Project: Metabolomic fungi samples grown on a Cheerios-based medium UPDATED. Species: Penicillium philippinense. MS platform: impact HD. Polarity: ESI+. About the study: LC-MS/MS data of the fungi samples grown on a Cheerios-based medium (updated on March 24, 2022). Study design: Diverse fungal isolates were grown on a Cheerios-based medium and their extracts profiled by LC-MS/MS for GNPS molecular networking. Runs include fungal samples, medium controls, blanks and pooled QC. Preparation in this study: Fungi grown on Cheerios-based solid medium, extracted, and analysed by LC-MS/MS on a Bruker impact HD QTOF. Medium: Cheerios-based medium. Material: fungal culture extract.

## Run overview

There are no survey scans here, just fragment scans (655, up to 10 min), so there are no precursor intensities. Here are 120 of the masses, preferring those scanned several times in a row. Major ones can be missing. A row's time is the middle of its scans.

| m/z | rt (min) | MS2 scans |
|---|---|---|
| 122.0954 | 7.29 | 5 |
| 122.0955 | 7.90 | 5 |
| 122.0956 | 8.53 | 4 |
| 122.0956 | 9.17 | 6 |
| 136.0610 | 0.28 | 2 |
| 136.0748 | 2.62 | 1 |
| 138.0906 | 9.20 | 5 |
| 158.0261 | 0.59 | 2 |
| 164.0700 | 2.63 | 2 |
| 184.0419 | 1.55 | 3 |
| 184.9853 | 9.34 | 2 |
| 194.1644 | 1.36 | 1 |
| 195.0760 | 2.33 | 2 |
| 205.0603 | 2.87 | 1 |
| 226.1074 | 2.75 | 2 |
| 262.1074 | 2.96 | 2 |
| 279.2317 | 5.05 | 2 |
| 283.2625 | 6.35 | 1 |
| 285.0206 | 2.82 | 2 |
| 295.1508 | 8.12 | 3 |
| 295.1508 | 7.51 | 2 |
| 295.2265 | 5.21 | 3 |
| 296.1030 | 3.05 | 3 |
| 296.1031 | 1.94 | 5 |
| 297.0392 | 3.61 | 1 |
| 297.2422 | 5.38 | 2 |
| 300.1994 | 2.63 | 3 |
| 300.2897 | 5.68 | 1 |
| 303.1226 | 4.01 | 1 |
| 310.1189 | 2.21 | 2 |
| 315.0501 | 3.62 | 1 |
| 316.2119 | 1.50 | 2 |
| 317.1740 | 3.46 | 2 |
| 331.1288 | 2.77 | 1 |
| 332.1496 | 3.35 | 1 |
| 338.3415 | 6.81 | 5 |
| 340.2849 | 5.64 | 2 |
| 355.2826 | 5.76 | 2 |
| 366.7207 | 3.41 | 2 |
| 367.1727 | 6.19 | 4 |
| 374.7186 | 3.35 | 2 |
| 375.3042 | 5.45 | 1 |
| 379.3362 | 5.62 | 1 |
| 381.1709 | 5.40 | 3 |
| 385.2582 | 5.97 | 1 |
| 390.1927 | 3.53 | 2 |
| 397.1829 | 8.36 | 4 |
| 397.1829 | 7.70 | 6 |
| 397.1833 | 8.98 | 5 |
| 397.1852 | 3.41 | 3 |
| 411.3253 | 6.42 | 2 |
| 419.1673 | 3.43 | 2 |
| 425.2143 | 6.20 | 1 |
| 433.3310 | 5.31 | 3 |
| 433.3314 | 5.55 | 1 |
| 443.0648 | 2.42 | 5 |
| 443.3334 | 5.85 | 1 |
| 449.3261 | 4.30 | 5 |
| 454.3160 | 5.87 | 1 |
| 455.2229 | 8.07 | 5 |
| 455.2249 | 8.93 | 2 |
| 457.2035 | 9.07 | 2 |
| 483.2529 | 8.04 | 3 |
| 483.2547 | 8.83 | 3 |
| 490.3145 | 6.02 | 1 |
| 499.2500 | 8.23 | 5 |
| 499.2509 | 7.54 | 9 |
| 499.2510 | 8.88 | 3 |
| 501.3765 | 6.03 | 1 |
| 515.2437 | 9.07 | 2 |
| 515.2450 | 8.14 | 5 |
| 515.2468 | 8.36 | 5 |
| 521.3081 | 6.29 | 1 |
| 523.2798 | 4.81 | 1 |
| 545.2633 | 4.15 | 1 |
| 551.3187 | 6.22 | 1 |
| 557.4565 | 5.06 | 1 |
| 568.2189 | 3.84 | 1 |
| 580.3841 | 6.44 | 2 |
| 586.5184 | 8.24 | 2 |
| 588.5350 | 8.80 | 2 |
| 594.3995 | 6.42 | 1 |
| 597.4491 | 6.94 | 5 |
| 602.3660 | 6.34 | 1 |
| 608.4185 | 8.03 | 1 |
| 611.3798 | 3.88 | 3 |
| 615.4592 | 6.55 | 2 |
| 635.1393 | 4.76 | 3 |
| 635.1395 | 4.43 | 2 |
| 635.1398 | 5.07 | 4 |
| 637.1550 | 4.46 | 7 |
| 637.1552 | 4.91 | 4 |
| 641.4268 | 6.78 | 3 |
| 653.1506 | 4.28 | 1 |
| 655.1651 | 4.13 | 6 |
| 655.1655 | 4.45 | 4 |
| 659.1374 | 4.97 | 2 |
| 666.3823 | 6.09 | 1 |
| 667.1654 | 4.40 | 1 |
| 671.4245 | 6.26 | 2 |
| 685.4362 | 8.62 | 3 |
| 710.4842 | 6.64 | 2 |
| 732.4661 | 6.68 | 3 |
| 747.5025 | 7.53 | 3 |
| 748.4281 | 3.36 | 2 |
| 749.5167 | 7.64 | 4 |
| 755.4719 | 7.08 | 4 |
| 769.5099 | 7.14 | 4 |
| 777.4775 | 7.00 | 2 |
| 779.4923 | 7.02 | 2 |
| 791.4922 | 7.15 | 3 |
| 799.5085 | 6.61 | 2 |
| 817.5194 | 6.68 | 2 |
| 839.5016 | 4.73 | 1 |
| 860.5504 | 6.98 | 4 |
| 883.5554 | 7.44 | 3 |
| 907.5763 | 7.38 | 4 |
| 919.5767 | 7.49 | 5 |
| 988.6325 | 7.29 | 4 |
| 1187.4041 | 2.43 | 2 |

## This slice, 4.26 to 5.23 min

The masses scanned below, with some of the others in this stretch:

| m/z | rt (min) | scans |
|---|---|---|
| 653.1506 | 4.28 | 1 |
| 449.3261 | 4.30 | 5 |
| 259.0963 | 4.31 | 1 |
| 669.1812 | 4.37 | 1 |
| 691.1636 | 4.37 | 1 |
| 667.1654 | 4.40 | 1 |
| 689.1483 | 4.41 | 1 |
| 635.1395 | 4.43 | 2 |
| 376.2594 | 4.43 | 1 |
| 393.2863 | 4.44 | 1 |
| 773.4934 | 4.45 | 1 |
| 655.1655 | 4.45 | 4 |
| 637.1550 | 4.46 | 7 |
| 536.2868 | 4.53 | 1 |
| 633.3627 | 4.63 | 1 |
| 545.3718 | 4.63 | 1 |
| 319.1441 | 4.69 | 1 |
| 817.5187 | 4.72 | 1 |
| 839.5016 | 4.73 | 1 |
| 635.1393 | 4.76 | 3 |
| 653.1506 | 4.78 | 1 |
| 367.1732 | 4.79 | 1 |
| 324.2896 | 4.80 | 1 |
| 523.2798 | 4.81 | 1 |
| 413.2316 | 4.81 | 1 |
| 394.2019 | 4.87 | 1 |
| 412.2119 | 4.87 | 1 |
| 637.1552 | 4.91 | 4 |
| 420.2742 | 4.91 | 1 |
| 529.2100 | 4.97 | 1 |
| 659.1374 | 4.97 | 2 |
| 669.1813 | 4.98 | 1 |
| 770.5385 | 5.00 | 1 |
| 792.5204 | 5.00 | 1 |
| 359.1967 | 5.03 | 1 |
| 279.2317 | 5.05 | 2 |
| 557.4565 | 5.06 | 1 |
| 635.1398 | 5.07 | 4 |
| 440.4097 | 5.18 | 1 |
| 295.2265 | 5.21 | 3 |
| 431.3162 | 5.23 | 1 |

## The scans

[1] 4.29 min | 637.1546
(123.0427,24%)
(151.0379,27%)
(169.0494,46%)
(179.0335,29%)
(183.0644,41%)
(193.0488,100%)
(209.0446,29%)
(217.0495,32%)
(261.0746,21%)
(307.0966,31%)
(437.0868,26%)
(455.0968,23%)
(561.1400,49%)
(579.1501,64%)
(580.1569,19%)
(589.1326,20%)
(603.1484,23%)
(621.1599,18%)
Composition C32H29O14+; not identified further. Estimated probability 0.95.
Peak formulas, by exact mass:
589.1326 = C31H25O12+ loss of CH4O2
580.1569 = C30H28O12+•
455.0968 = C23H19O10+ loss of C9H10O4
261.0746 = C14H13O5+
217.0495 = C12H9O4+
193.0488 = C10H9O4+
183.0644 = C9H11O4+
179.0335 = C9H7O4+
169.0494 = C8H9O4+
151.0379 = C8H7O3+

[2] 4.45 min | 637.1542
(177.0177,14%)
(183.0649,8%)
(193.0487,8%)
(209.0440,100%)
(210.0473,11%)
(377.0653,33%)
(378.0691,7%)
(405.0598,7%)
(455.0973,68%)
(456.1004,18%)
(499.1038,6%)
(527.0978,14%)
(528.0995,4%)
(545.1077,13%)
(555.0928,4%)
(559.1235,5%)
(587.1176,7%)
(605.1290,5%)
C32H29O14+; most likely C32H28O14 as [M+H]+. No structure assigned. This scan alone may not settle the call. Estimated probability 0.92.
Peak formulas, by exact mass:
587.1176 = C31H23O12+
545.1077 = C29H21O11+ loss of C3H8O3
499.1038 = C21H23O14+ loss of C11H6
405.0598 = C22H13O8+
377.0653 = C21H13O7+
209.0440 = C10H9O5+
193.0487 = C10H9O4+
183.0649 = C9H11O4+
177.0177 = C9H5O4+

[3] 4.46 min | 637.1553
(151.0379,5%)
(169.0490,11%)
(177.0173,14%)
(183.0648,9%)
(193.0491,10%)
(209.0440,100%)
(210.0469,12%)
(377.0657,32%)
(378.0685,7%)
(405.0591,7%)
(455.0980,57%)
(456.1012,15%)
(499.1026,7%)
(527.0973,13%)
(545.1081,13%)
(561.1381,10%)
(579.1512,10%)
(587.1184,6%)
Composition C32H29O14+; not identified further. This scan alone may not settle the call.

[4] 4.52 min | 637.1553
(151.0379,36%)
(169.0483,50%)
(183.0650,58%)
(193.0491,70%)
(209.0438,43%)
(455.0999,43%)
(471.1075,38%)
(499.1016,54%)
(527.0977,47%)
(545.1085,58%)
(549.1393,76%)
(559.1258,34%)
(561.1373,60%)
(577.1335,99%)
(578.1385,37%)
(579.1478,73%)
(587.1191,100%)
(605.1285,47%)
Composition C32H29O14+; not identified further. Estimated probability 1.00.
Peak formulas, by exact mass:
605.1285 = C31H25O13+ loss of CH4O
579.1478 = C30H27O12+ loss of C2H2O2
577.1335 = C30H25O12+ loss of C2H4O2
561.1373 = C30H25O11+ loss of C2H4O3
499.1016 = C28H19O9+ loss of C4H10O5
209.0438 = C10H9O5+
193.0491 = C10H9O4+
183.0650 = C9H11O4+
169.0483 = C8H9O4+
151.0379 = C8H7O3+

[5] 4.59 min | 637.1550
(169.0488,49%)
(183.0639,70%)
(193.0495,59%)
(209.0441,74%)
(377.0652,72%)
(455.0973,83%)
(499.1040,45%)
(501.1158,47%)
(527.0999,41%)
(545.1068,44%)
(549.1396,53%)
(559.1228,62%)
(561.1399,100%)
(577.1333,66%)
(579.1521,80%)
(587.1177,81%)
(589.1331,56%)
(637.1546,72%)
C32H29O14+; most likely C32H28O14 as [M+H]+. No structure assigned. Estimated probability 0.96.
Peak formulas, by exact mass:
637.1546 = precursor
589.1331 = C31H25O12+ loss of CH4O2
587.1177 = C31H23O12+
577.1333 = C30H25O12+ loss of C2H4O2
559.1228 = C30H23O11+ loss of C2H6O3
545.1068 = C29H21O11+ loss of C3H8O3
501.1158 = C28H21O9+ loss of C4H8O5
499.1040 = C21H23O14+ loss of C11H6
377.0652 = C21H13O7+
209.0441 = C10H9O5+
183.0639 = C9H11O4+
169.0488 = C8H9O4+

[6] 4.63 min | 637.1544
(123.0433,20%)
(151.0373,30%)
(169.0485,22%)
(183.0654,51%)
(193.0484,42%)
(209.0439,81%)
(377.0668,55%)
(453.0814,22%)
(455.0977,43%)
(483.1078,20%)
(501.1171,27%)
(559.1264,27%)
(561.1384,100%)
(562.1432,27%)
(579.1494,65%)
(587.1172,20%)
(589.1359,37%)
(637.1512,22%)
C32H29O14+; most likely C32H28O14 as [M+H]+. No structure assigned. Estimated probability 0.96.
Peak formulas, by exact mass:
637.1512 = precursor
587.1172 = C31H23O12+
579.1494 = C30H27O12+ loss of C2H2O2
561.1384 = C30H25O11+ loss of C2H4O3
501.1171 = C28H21O9+ loss of C4H8O5
483.1078 = C21H23O13+ loss of C11H6O
453.0814 = C23H17O10+ loss of C9H12O4
209.0439 = C10H9O5+
193.0484 = C10H9O4+
169.0485 = C8H9O4+
151.0373 = C8H7O3+

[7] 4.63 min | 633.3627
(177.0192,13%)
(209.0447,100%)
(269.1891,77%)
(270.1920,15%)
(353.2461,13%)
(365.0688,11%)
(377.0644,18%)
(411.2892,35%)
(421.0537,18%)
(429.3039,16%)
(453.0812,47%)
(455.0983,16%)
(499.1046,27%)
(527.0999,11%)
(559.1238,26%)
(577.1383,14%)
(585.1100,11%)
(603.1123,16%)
Tentative composition C35H53O10+. Much of the strong signal is not assigned to this ion.

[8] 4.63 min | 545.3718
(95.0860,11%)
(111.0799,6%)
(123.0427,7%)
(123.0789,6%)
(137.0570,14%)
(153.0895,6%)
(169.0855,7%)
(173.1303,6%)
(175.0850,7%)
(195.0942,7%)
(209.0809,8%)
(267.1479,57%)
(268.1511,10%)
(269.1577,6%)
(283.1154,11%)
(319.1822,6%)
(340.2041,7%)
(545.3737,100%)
By mass alone: 111.0799 C7H11O+.

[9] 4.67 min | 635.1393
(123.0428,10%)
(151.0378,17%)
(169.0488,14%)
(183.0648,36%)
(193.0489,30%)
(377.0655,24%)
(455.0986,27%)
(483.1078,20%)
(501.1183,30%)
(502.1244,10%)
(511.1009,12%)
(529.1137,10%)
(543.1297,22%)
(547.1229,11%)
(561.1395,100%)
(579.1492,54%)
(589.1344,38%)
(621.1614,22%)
C32H27O14+; most likely C32H26O14 as [M+H]+. No structure assigned.

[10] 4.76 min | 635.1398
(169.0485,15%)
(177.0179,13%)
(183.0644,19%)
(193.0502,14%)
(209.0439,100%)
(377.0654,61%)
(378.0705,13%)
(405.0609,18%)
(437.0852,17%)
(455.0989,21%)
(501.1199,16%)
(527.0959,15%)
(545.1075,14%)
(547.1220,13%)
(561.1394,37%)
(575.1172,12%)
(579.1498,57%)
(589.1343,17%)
C32H27O14+; most likely C32H26O14 as [M+H]+. No structure assigned. Estimated probability 0.96.
Peak formulas, by exact mass:
575.1172 = C30H23O12+ loss of C2H4O2
547.1220 = C29H23O11+ loss of C3H4O3
545.1075 = C29H21O11+ loss of C3H6O3
527.0959 = C29H19O10+ loss of C3H8O4
437.0852 = C23H17O9+ loss of C9H10O5
377.0654 = C21H13O7+
209.0439 = C10H9O5+
183.0644 = C9H11O4+
177.0179 = C9H5O4+
169.0485 = C8H9O4+

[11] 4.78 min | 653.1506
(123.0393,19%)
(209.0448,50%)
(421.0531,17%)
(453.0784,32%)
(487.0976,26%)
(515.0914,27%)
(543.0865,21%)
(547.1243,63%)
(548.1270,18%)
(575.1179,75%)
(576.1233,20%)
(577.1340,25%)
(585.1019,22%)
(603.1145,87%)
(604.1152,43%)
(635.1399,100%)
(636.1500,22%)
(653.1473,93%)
Tentative composition C32H29O15+.

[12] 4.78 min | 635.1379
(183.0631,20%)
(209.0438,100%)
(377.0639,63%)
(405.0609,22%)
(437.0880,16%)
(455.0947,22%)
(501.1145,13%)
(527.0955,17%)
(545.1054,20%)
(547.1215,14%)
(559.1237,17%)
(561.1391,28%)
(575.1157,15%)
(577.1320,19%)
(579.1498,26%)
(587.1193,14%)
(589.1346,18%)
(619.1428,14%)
C32H27O14+; most likely C32H26O14 as [M+H]+. No structure assigned. Estimated probability 0.95.
Peak formulas, by exact mass:
577.1320 = C30H25O12+ loss of C2H2O2
575.1157 = C30H23O12+ loss of C2H4O2
547.1215 = C29H23O11+ loss of C3H4O3
545.1054 = C29H21O11+ loss of C3H6O3
527.0955 = C29H19O10+ loss of C3H8O4
501.1145 = C28H21O9+ loss of C4H6O5
455.0947 = C23H19O10+ loss of C9H8O4
377.0639 = C21H13O7+
209.0438 = C10H9O5+
183.0631 = C9H11O4+

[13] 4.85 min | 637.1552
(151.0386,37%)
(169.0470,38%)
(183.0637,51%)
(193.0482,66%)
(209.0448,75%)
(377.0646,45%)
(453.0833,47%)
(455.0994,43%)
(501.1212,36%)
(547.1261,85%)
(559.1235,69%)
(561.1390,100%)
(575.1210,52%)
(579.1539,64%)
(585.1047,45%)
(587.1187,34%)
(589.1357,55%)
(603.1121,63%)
Tentative composition C32H29O14+.

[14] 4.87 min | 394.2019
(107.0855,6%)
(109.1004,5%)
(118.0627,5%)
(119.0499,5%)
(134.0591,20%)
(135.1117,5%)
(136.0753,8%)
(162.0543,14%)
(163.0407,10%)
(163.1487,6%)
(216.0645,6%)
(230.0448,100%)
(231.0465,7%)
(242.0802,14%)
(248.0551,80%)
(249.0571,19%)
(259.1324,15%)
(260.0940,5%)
Tentative composition C24H28NO4+. This scan alone may not settle the call.

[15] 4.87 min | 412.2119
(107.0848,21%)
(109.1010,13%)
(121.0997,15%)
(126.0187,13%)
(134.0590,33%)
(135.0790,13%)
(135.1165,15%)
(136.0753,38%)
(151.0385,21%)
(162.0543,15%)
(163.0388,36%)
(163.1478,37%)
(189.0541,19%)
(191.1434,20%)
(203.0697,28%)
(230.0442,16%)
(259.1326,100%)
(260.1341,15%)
Tentative composition C24H30NO5+. Estimated probability 0.65.
Peak formulas, by exact mass:
259.1326 = C16H19O3+ loss of C8H11NO2
230.0442 = C12H8NO4+ loss of C12H22O
203.0697 = C12H11O3+
189.0541 = C11H9O3+
163.1478 = C12H19+
163.0388 = C9H7O3+
162.0543 = C9H8NO2+
151.0385 = C8H7O3+
136.0753 = C8H10NO+
135.1165 = C10H15+
135.0790 = C9H11O+
134.0590 = C8H8NO+
126.0187 = C5H4NO3+
121.0997 = C9H13+
109.1010 = C8H13+
107.0848 = C8H11+

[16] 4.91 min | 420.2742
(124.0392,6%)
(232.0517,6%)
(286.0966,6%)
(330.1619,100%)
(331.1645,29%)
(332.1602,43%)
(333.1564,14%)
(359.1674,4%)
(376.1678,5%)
Tentative composition C24H38NO5+. This ion alone may not settle the call. Much of the strong signal is not assigned to this ion.

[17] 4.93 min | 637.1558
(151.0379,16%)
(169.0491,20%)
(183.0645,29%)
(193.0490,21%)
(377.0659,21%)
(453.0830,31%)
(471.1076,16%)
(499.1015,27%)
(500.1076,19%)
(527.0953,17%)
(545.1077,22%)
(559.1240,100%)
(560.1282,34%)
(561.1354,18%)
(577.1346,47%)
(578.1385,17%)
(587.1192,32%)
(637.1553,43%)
C32H29O14+; most likely C32H28O14 as [M+H]+. No structure assigned.

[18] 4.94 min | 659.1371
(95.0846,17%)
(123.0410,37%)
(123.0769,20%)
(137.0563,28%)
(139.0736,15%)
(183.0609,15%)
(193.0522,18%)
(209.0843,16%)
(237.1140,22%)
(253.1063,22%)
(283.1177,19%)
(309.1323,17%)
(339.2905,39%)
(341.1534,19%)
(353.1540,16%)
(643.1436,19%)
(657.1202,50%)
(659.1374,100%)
Appears at about the same time as scan 17, and together they fit one molecule, C32H28O14, as [M+H]+ there and [M+Na]+ here. So this ion is probably C32H28NaO14+.

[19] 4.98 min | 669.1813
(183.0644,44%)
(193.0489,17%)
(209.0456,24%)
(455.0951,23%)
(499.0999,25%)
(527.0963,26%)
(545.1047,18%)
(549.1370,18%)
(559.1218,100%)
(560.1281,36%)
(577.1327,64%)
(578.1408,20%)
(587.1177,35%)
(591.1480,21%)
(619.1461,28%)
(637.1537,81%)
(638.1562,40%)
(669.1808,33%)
C33H33O15+; most likely C33H32O15 as [M+H]+. No structure assigned. Estimated probability 0.93.
Peak formulas, by exact mass:
669.1808 = precursor
637.1537 = C32H29O14+ loss of CH4O
591.1480 = C31H27O12+ loss of C2H6O3
587.1177 = C31H23O12+
578.1408 = C30H26O12+•
577.1327 = C30H25O12+ loss of C3H8O3
559.1218 = C30H23O11+
549.1370 = C29H25O11+ loss of C4H8O4
455.0951 = C23H19O10+
193.0489 = C10H9O4+
183.0644 = C9H11O4+

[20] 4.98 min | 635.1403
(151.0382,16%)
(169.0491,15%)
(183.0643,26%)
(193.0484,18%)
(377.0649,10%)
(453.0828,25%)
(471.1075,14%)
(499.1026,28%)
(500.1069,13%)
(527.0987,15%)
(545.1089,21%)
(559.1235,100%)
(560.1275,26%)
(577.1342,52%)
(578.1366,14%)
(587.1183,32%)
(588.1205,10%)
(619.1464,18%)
Composition C32H27O14+; not identified further. This scan alone may not settle the call.

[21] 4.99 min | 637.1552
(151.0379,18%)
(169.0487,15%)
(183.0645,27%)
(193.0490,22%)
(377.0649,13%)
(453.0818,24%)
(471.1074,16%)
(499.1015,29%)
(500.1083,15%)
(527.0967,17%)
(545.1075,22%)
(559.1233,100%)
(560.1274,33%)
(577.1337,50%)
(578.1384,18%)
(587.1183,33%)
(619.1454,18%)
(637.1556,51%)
C32H29O14+; most likely C32H28O14 as [M+H]+. No structure assigned. Estimated probability 0.99. Likely class: Benzopyrans.
Peak formulas, by exact mass:
637.1556 = precursor
577.1337 = C30H25O12+ loss of C2H4O2
559.1233 = C30H23O11+ loss of C2H6O3
545.1075 = C29H21O11+ loss of C3H8O3
527.0967 = C29H19O10+
500.1083 = C28H20O9+•
499.1015 = C28H19O9+ loss of C4H10O5
377.0649 = C21H13O7+
193.0490 = C10H9O4+
183.0645 = C9H11O4+
169.0487 = C8H9O4+
151.0379 = C8H7O3+

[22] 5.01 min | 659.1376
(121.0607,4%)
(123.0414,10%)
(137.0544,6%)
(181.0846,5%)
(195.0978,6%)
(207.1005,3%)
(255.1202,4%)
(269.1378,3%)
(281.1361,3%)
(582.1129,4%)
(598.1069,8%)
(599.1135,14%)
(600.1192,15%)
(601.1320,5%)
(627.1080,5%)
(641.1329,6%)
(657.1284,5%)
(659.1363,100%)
Comes out with scan 17, and the two masses fit one molecule, C32H28O14, as [M+H]+ there and [M+Na]+ here. The ion is then C32H28NaO14+.
Peak formulas, by exact mass:
659.1363 = precursor
627.1080 = C31H24NaO13+ loss of CH4O
601.1320 = C32H25O12+
600.1192 = C30H25NaO12+•
599.1135 = C30H24NaO12+ loss of C2H4O2
255.1202 = C13H19O5+
207.1005 = C12H15O3+
195.0978 = C9H16NaO3+
181.0846 = C10H13O3+
121.0607 = C6H10NaO+

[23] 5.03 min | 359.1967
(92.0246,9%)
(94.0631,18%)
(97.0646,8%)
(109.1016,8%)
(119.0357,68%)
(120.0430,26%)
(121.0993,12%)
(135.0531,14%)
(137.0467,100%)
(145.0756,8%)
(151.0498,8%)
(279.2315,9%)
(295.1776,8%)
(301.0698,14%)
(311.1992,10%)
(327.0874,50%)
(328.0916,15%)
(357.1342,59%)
Tentative composition C20H27N2O4+. Estimated probability 0.79.
Peak formulas, by exact mass:
295.1776 = C19H23N2O+ loss of CH2O2 + H2O
151.0498 = C7H7N2O2+
145.0756 = C9H9N2+
137.0467 = C7H7NO2+•
120.0430 = C7H6NO+
119.0357 = C7H5NO+•
97.0646 = C6H9O+

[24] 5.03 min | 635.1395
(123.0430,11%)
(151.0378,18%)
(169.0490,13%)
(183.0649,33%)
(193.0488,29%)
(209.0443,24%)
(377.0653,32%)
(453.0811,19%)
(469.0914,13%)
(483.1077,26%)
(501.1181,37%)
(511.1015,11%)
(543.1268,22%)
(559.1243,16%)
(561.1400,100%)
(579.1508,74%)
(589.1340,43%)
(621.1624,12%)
C32H27O14+; most likely C32H26O14 as [M+H]+. No structure assigned.

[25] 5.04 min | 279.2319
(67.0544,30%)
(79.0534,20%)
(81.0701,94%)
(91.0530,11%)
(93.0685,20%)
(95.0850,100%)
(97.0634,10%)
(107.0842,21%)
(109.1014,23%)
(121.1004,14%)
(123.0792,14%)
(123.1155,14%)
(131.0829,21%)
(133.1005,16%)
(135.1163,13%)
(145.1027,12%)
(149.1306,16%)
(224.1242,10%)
Composition C18H31O2+; not identified further. Estimated probability 1.00. Likely class: Fatty Acyls.
Peak formulas, by exact mass:
135.1163 = C10H15+ loss of C8H16O2
133.1005 = C10H13+ loss of C8H18O2
123.1155 = C9H15+ loss of C9H16O2
123.0792 = C8H11O+ loss of C10H20O
121.1004 = C9H13+ loss of C9H18O2
109.1014 = C8H13+ loss of C10H18O2
107.0842 = C8H11+ loss of C10H20O2
97.0634 = C6H9O+ loss of C12H22O
95.0850 = C7H11+ loss of C11H20O2
93.0685 = C7H9+ loss of C11H22O2
91.0530 = C7H7+ loss of C11H24O2
81.0701 = C6H9+ loss of C12H22O2
79.0534 = C6H7+
67.0544 = C5H7+

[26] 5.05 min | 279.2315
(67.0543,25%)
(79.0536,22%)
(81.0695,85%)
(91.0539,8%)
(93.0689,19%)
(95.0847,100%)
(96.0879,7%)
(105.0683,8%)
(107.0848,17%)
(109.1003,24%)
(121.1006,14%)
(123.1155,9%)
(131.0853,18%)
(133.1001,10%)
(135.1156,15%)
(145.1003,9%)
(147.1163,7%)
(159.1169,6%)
Composition C18H31O2+; not identified further. Estimated probability 1.00. Likely class: Fatty Acyls.
Peak formulas, by exact mass:
147.1163 = C11H15+ loss of C7H16O2
145.1003 = C11H13+
135.1156 = C10H15+ loss of C8H16O2
133.1001 = C10H13+ loss of C8H18O2
131.0853 = C10H11+
123.1155 = C9H15+ loss of C9H16O2
121.1006 = C9H13+ loss of C9H18O2
109.1003 = C8H13+ loss of C10H18O2
107.0848 = C8H11+ loss of C10H20O2
105.0683 = C8H9+ loss of C10H22O2
95.0847 = C7H11+ loss of C11H20O2
93.0689 = C7H9+ loss of C11H22O2
91.0539 = C7H7+ loss of C11H24O2
81.0695 = C6H9+ loss of C12H22O2
79.0536 = C6H7+
67.0543 = C5H7+

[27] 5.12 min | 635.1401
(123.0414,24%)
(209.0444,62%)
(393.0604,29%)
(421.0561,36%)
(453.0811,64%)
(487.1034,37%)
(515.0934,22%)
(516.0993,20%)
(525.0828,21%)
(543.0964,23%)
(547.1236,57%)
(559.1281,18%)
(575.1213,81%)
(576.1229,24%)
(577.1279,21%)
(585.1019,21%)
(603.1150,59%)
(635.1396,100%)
C32H27O14+; most likely C32H26O14 as [M+H]+. No structure assigned.

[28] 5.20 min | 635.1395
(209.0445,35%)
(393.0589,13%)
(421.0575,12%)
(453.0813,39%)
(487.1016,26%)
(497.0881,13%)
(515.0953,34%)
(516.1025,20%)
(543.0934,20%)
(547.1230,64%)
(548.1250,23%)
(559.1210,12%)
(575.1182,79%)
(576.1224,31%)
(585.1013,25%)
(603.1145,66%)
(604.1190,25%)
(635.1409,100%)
Ranked ion formulas (unconfirmed): C20H31N2O21+, score 0.26.

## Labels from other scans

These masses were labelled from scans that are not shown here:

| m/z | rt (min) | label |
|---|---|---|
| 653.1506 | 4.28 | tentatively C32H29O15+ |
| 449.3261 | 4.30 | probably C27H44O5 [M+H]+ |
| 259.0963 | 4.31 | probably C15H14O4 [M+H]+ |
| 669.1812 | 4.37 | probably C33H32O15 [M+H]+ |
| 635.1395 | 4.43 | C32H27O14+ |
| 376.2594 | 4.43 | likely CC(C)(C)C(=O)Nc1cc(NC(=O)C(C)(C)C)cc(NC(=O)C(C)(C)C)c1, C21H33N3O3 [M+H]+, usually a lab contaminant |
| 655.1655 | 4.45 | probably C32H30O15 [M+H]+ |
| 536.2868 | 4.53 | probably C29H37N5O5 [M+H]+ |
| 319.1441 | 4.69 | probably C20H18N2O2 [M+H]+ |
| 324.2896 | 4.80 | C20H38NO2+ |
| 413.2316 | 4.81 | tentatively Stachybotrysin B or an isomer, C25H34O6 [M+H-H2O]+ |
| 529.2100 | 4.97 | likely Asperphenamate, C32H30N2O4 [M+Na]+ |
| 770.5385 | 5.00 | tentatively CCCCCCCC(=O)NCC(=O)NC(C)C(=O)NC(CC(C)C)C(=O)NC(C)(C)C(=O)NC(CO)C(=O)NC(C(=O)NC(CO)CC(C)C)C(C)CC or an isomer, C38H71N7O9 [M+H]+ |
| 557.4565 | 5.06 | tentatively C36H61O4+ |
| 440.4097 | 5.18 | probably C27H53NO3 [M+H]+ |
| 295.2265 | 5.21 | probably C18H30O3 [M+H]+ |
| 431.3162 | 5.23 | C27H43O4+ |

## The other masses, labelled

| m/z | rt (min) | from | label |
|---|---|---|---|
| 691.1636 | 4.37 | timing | probably [M+Na]+ of the molecule that gives 669.1812 (C33H32O15) |
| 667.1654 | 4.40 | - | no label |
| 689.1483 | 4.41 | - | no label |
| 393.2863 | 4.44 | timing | probably [M+NH4]+ of the molecule that gives 376.2594 (C21H33N3O3), usually a lab contaminant |
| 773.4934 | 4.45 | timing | probably [2M+Na]+ of the molecule that gives 376.2594 (C21H33N3O3), usually a lab contaminant |
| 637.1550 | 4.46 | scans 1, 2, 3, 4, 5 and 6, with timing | probably [M+H-H2O]+ of the molecule that gives 655.1655 (C32H30O15) |
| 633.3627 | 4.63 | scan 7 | tentatively C35H53O10+ (the spectrum may be mixed) |
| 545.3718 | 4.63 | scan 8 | no label |
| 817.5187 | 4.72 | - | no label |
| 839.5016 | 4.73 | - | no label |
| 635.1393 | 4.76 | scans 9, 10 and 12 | probably C32H26O14 [M+H]+ |
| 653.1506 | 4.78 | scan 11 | tentatively C32H29O15+ |
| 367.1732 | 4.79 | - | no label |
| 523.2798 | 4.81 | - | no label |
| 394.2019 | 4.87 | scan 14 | tentatively C24H28NO4+ |
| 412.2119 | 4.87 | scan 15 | tentatively C24H30NO5+ |
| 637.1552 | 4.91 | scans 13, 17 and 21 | probably C32H28O14 [M+H]+ |
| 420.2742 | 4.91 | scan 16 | tentatively C24H38NO5+ (the spectrum may be mixed) |
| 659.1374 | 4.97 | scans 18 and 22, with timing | probably [M+Na]+ of the molecule that gives 637.1552 (C32H28O14) |
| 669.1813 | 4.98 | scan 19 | probably C33H32O15 [M+H]+ |
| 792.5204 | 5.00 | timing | probably [M+Na]+ of the molecule that gives 770.5385 (C38H71N7O9) |
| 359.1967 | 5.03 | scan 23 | tentatively C20H27N2O4+ |
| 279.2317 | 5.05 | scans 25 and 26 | C18H31O2+ |
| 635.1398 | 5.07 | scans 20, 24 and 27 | probably C32H26O14 [M+H]+ |

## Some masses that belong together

- At 4.37 min, 2 masses probably come from one molecule, C33H32O15: 669.1812 [M+H]+ and 691.1636 [M+Na]+.
- At 4.43 min, 3 masses probably come from one molecule, likely CC(C)(C)C(=O)Nc1cc(NC(=O)C(C)(C)C)cc(NC(=O)C(C)(C)C)c1 (C21H33N3O3), usually a lab contaminant: 376.2594 [M+H]+, 393.2863 [M+NH4]+ and 773.4934 [2M+Na]+.
- At 4.45 min, 2 masses probably come from one molecule, C32H30O15: 655.1655 [M+H]+ and 637.1550 [M+H-H2O]+.
- At 4.91 min, 2 masses probably come from one molecule, C32H28O14: 637.1552 [M+H]+ and 659.1374 [M+Na]+.
- At 5.00 min, 2 masses probably come from one molecule, tentatively CCCCCCCC(=O)NCC(=O)NC(C)C(=O)NC(CC(C)C)C(=O)NC(C)(C)C(=O)NC(CO)C(=O)NC(C(=O)NC(CO)CC(C)C)C(C)CC or an isomer (C38H71N7O9): 770.5385 [M+H]+ and 792.5204 [M+Na]+.